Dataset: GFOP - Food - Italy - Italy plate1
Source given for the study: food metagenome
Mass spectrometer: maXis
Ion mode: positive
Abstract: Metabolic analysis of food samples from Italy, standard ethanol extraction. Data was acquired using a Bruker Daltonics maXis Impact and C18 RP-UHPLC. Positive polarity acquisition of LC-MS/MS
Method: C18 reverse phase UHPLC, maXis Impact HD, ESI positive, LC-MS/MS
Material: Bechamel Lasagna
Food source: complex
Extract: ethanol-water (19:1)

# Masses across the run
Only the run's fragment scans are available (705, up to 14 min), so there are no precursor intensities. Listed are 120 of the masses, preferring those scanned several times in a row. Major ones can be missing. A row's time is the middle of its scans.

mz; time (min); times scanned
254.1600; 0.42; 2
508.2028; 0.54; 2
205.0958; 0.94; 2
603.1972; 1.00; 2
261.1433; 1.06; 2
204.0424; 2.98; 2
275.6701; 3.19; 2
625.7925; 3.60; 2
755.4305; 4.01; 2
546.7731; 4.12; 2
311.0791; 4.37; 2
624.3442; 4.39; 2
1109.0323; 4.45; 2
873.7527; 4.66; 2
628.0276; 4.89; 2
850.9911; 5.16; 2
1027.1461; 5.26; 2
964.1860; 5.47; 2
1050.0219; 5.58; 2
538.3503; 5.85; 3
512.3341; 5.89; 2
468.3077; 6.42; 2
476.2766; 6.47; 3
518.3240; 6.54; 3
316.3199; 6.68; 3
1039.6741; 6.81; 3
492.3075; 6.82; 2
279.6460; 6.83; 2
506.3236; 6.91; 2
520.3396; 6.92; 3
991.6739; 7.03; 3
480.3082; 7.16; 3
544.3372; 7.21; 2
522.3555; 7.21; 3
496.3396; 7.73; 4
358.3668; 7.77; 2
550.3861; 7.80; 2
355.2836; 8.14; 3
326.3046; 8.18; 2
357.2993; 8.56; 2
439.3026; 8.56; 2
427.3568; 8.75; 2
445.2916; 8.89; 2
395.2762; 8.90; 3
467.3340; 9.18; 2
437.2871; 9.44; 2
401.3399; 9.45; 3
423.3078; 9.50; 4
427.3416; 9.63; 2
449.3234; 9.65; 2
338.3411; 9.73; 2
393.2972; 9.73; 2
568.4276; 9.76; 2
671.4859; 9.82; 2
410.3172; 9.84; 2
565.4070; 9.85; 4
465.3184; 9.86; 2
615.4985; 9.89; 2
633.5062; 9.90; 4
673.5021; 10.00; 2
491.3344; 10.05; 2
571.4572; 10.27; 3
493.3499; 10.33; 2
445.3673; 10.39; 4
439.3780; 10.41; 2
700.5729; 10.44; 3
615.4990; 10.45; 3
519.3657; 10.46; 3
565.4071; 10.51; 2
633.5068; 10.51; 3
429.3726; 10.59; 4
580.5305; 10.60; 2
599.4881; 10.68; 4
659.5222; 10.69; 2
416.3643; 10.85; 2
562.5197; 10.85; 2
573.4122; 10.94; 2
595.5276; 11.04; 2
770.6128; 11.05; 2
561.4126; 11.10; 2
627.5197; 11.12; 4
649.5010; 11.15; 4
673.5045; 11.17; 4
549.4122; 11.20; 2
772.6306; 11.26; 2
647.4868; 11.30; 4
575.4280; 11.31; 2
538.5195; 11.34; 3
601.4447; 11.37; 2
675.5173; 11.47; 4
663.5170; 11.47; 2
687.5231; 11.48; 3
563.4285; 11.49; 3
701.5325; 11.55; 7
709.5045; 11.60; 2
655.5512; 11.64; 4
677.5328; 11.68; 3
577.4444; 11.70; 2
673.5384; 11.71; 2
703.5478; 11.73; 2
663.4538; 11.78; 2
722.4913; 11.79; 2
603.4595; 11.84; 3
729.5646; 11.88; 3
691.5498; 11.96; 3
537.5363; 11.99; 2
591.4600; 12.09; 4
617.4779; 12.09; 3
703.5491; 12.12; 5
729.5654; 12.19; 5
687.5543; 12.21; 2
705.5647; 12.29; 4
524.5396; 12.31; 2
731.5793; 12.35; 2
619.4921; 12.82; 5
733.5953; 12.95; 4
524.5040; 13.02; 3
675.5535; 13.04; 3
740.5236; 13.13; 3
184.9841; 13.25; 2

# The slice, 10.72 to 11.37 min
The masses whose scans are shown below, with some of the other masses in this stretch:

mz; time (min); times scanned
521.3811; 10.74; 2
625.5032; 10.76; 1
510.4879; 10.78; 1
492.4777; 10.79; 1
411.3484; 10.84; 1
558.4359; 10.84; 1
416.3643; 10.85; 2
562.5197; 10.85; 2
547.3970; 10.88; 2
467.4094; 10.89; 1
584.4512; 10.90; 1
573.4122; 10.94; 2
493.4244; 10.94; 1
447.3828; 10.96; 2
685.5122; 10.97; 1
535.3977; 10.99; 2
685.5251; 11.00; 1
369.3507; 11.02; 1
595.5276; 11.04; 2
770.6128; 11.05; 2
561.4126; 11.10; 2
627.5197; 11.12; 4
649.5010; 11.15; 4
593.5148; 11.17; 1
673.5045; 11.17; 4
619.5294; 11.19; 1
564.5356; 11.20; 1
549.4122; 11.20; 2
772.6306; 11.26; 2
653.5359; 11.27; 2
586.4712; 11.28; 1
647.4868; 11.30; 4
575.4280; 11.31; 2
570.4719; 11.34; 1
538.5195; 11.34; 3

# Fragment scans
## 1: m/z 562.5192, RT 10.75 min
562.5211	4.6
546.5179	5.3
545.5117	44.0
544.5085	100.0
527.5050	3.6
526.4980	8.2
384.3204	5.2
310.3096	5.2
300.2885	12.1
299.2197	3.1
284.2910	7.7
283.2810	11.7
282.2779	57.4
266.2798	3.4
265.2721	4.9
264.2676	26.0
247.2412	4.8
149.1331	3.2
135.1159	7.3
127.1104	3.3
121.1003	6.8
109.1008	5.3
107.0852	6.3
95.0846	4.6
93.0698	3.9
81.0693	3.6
Tentatively the lipid Cer 36:3;O2 (C36H67NO3, [M+H]+). Estimated probability 0.55.
Peak formulas, by exact mass: 562.5211 precursor; 544.5085 C36H66NO2+ (loss of H2O); 526.4980 C36H64NO+ (loss of 2 H2O); 310.3096 C20H40NO+; 300.2885 C18H38NO2+; 284.2910 C18H38NO+; 282.2779 C18H36NO+; 264.2676 C18H34N+; 247.2412 C18H31+; 135.1159 C10H15+; 121.1003 C9H13+; 109.1008 C8H13+; 107.0852 C8H11+; 95.0846 C7H11+

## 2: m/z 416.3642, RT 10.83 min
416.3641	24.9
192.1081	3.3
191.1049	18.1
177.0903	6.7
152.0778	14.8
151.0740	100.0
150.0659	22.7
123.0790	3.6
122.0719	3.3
Formula candidates: C26H46N3O+ 0.09.

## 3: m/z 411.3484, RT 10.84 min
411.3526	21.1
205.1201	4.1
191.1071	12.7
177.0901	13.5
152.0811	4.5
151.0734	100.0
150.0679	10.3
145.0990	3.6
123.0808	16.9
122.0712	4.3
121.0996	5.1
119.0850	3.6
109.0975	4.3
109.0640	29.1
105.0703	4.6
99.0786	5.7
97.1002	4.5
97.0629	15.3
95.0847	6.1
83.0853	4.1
Fragments with one fitting formula: 95.0847 C7H11+. Formula candidates: C25H47O4+ 0.19.

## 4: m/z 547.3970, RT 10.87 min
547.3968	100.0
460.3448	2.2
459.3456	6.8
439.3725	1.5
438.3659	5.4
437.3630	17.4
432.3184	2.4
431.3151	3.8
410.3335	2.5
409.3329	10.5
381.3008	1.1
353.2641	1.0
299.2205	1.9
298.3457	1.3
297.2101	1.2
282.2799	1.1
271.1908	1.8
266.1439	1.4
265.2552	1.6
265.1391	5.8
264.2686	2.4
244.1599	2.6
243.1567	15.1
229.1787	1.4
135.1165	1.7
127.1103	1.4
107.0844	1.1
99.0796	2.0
Composition C31H56NaO6+; not identified further.

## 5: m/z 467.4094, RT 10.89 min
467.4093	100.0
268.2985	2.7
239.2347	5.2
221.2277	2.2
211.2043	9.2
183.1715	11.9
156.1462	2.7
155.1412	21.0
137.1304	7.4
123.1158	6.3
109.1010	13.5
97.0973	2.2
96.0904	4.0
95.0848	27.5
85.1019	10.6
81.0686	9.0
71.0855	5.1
Formula candidates: C29H55O4+ 0.86. Top candidate: [M+H]+ of C29H54O4. If C29H55O4+: assigned product ions: 239.2347 C16H31O+, 211.2043 C14H27O+, 183.1715 C12H23O+, 155.1412 C10H19O+, 137.1304 C10H17+, 123.1158 C9H15+, 109.1010 C8H13+, 95.0848 C7H11+, 81.0686 C6H9+, 71.0855 C5H11+.

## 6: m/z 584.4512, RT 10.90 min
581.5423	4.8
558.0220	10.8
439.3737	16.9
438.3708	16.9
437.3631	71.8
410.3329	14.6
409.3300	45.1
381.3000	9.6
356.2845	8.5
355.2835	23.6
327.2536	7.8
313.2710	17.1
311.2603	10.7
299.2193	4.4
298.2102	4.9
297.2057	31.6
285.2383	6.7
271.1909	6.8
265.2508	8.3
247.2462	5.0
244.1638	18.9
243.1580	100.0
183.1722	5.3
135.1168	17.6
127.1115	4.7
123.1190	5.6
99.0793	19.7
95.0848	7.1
Formula candidates: C33H62NO7+ 0.60. If C33H62NO7+: peaks explained: 439.3737 C27H51O4+, 438.3708 C30H48NO+, 409.3300 C25H45O4+, 355.2835 C21H39O4+, 313.2710 C19H37O3+, 299.2193 C17H31O4+, 285.2383 C17H33O3+, 265.2508 C18H33O+, 243.1580 C13H23O4+, 183.1722 C12H23O+, 135.1168 C10H15+, 127.1115 C8H15O+, 99.0793 C6H11O+, 95.0848 C7H11+.

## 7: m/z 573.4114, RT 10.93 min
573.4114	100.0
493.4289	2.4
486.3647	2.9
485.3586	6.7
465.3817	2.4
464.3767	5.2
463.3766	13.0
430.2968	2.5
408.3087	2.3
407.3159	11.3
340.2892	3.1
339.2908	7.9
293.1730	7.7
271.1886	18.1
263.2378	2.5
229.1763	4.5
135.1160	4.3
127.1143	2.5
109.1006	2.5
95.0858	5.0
Ion formula probably C33H58NaO6+.
Peak formulas, by exact mass: 573.4114 precursor; 463.3766 C29H51O4+; 293.1730 C17H25O4+; 271.1886 C15H27O4+; 229.1763 C13H25O3+; 135.1160 C10H15+; 109.1006 C8H13+; 95.0858 C7H11+

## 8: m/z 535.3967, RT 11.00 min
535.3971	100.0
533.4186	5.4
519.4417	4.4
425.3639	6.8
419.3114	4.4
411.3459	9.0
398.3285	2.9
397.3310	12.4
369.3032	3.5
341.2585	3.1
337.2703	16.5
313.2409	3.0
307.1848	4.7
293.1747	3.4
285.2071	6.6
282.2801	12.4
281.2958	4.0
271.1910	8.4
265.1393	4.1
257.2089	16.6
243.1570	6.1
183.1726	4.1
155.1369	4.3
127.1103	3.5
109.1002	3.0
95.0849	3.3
Composition C30H56NaO6+; not identified further. Estimated probability 0.92. Class: Glycerolipids. A better scan would help confirm this.
Peak formulas, by exact mass: 535.3971 precursor; 419.3114 C24H44NaO4+; 411.3459 C25H47O4+; 397.3310 C24H45O4+; 307.1848 C16H28NaO4+; 293.1747 C17H25O4+; 257.2089 C15H29O3+; 243.1570 C13H23O4+; 183.1726 C12H23O+; 127.1103 C8H15O+; 109.1002 C8H13+; 95.0849 C7H11+

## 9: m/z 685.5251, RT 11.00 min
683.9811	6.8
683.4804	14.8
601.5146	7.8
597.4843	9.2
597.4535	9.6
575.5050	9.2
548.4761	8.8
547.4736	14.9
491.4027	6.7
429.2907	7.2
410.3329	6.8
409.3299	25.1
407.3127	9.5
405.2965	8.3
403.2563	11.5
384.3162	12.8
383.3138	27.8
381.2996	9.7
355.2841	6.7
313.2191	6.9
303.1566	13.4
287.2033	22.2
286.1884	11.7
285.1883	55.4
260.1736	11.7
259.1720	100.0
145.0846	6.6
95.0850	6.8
Fragments with one fitting formula: 95.0850 C7H11+.

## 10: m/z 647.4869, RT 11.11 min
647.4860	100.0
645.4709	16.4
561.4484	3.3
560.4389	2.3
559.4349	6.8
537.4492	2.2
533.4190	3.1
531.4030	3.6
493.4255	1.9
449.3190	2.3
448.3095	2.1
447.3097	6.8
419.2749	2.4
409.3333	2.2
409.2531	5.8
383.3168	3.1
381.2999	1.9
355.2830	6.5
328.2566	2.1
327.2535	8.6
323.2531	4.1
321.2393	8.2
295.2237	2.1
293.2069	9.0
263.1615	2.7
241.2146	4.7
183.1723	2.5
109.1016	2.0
Ion formula probably C37H68NaO7+. A better scan would help confirm this. Estimated probability 0.72.
Peak formulas, by exact mass: 647.4860 precursor; 559.4349 C35H59O5+; 537.4492 C33H61O5+; 533.4190 C33H57O5+; 419.2749 C23H40NaO5+; 381.2999 C23H41O4+; 355.2830 C21H39O4+; 241.2146 C15H29O2+; 183.1723 C12H23O+; 109.1016 C8H13+

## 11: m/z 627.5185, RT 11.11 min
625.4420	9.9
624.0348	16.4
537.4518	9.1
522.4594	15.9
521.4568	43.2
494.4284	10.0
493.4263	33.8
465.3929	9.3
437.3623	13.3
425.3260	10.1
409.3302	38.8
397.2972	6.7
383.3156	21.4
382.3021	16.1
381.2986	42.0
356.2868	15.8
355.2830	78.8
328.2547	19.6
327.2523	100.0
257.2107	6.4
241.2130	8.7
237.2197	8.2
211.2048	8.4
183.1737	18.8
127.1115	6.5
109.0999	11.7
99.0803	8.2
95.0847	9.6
Fragments with one fitting formula: 127.1115 C8H15O+, 95.0847 C7H11+.

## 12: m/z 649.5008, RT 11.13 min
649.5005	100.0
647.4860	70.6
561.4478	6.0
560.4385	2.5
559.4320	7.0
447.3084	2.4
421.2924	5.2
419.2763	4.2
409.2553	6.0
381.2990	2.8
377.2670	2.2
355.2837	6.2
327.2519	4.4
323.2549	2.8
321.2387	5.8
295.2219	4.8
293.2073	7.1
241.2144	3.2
Formula candidates: C39H69O7+ 0.57. Top candidate: [M+H]+ of C39H68O7. If C39H69O7+: assigned product ions: 561.4478 C35H61O5+, 559.4320 C35H59O5+, 421.2924 C25H41O5+, 419.2763 C25H39O5+, 409.2553 C23H37O6+, 355.2837 C21H39O4+, 327.2519 C19H35O4+, 323.2549 C20H35O3+, 321.2387 C20H33O3+, 293.2073 C18H29O3+, 241.2144 C15H29O2+.

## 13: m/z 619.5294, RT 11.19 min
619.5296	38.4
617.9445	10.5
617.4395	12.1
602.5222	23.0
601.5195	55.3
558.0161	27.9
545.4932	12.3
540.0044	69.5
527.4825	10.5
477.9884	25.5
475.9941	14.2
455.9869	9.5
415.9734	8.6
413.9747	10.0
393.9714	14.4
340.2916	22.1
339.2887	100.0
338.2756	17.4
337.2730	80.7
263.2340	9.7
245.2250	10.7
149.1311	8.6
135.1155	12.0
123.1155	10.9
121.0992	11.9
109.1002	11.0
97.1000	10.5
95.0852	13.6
Likely formula C39H70O5 ([M+H]+, ion C39H71O5+).

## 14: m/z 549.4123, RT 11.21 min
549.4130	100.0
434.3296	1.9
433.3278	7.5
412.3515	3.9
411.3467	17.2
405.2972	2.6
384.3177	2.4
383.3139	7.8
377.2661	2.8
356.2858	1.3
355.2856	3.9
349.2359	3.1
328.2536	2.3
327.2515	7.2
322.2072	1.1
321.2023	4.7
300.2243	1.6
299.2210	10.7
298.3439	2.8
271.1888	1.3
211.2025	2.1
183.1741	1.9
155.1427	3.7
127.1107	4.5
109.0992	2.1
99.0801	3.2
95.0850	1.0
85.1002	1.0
Ion formula probably C31H58NaO6+.
Peak formulas, by exact mass: 549.4130 precursor; 433.3278 C25H46NaO4+; 411.3467 C25H47O4+; 405.2972 C23H42NaO4+; 383.3139 C23H43O4+; 377.2661 C21H38NaO4+; 327.2515 C19H35O4+; 321.2023 C17H30NaO4+; 299.2210 C17H31O4+; 271.1888 C15H27O4+; 211.2025 C14H27O+; 183.1741 C12H23O+; 155.1427 C10H19O+; 127.1107 C8H15O+; 99.0801 C6H11O+; 95.0850 C7H11+; 85.1002 C6H13+

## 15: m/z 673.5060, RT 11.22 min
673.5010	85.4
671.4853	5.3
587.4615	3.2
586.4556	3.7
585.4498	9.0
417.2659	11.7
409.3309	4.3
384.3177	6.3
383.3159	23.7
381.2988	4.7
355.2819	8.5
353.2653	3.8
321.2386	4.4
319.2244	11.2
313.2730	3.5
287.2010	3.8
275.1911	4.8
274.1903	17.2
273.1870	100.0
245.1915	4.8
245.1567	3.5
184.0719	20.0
Ion formula probably C39H70NaO7+. A better scan would help confirm this.

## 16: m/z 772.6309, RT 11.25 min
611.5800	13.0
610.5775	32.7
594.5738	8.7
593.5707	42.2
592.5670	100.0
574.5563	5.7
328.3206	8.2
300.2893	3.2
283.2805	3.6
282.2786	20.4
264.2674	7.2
Composition C44H86NO9+; not identified further.

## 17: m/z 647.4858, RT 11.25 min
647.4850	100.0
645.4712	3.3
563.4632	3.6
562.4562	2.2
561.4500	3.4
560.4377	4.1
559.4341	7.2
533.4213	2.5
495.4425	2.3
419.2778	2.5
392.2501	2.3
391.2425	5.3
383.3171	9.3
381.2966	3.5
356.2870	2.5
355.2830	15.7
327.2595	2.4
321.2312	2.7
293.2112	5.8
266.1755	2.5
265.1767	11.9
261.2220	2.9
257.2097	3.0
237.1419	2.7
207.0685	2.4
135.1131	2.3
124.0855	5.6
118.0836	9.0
Ion formula probably C37H68NaO7+. A better scan would help confirm this. Estimated probability 0.67.
Peak formulas, by exact mass: 647.4850 precursor; 561.4500 C35H61O5+; 559.4341 C35H59O5+; 391.2425 C21H36NaO5+; 355.2830 C21H39O4+; 257.2097 C15H29O3+

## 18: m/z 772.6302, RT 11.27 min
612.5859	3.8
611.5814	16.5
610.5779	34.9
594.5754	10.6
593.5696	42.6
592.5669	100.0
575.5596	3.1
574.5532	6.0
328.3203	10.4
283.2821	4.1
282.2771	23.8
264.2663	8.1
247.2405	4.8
Composition C44H86NO9+; not identified further.

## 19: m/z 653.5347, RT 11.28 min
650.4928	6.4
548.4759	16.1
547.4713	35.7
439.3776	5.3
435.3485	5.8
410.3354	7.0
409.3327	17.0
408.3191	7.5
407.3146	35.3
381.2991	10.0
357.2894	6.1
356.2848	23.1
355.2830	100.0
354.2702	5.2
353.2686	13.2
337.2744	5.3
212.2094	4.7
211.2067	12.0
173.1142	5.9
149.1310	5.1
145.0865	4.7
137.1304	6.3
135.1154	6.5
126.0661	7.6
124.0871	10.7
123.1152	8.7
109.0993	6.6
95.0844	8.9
Fragments with one fitting formula: 149.1310 C11H17+, 135.1154 C10H15+, 95.0844 C7H11+.

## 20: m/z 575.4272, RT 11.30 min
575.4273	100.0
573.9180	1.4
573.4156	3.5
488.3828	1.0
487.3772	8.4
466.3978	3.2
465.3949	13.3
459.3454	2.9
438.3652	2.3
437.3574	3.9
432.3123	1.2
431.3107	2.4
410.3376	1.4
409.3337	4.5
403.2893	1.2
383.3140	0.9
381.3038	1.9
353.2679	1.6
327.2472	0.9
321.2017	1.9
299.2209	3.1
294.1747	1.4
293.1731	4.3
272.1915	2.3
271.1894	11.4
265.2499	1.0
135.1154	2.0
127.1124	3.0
Composition C33H60NaO6+; not identified further. Estimated probability 0.98. Class: Glycerolipids.
Peak formulas, by exact mass: 575.4273 precursor; 487.3772 C31H51O4+; 431.3107 C25H44NaO4+; 383.3140 C23H43O4+; 353.2679 C21H37O4+; 327.2472 C17H36NaO4+; 299.2209 C17H31O4+; 293.1731 C17H25O4+; 271.1894 C15H27O4+; 135.1154 C10H15+

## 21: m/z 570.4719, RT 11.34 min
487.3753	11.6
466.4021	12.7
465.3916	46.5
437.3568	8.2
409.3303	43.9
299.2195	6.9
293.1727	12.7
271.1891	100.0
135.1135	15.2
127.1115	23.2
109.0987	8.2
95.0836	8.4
Level 3: TG 30:1 | C33H60O6 | [M+NH4]+. Sum composition; the individual chains are not resolved.
Peak formulas, by exact mass: 466.4021 C32H52NO+; 465.3916 C29H53O4+; 437.3568 C27H49O4+; 409.3303 C25H45O4+; 299.2195 C17H31O4+; 293.1727 C17H25O4+; 271.1891 C15H27O4+; 127.1115 C8H15O+; 95.0836 C7H11+

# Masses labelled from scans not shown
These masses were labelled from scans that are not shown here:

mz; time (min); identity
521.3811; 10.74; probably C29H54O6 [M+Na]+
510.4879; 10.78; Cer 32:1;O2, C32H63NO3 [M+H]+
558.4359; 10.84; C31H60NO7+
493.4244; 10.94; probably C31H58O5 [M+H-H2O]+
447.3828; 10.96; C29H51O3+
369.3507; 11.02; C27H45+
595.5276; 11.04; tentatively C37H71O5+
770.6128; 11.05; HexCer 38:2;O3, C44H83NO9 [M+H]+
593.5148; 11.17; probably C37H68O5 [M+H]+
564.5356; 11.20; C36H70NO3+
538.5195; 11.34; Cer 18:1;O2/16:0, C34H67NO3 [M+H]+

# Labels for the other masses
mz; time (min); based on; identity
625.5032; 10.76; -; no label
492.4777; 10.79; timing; probably [M+H-H2O]+ of the molecule that gives 510.4879 (Cer 32:1;O2)
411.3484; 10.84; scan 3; no label
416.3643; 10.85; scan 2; no label
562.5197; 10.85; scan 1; tentatively Cer 36:3;O2, C36H67NO3 [M+H]+
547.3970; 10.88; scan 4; probably C31H56NaO6+
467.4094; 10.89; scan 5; no label
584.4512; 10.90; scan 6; no label
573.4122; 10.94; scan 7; tentatively C33H58NaO6+
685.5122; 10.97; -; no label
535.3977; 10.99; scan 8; probably C30H56NaO6+
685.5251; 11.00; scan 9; no label
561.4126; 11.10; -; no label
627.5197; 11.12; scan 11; no label
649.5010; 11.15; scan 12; no label
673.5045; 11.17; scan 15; tentatively C39H70NaO7+
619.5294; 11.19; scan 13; probably C39H70O5 [M+H]+
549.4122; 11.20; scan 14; tentatively C31H58NaO6+
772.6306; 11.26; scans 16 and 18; probably C44H86NO9+
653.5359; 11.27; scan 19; no label
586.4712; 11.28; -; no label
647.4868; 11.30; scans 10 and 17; tentatively C37H68NaO7+
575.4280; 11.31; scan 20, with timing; probably [M+Na]+ of the molecule that gives 570.4719 (TG 30:1)
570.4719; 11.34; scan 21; TG 30:1, C33H60O6 [M+NH4]+

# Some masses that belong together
- At 10.78 min, 2 masses probably come from one molecule, Cer 32:1;O2 (C32H63NO3): 510.4879 [M+H]+ and 492.4777 [M+H-H2O]+.
- At 11.34 min, 2 masses probably come from one molecule, TG 30:1 (C33H60O6): 570.4719 [M+NH4]+ and 575.4280 [M+Na]+.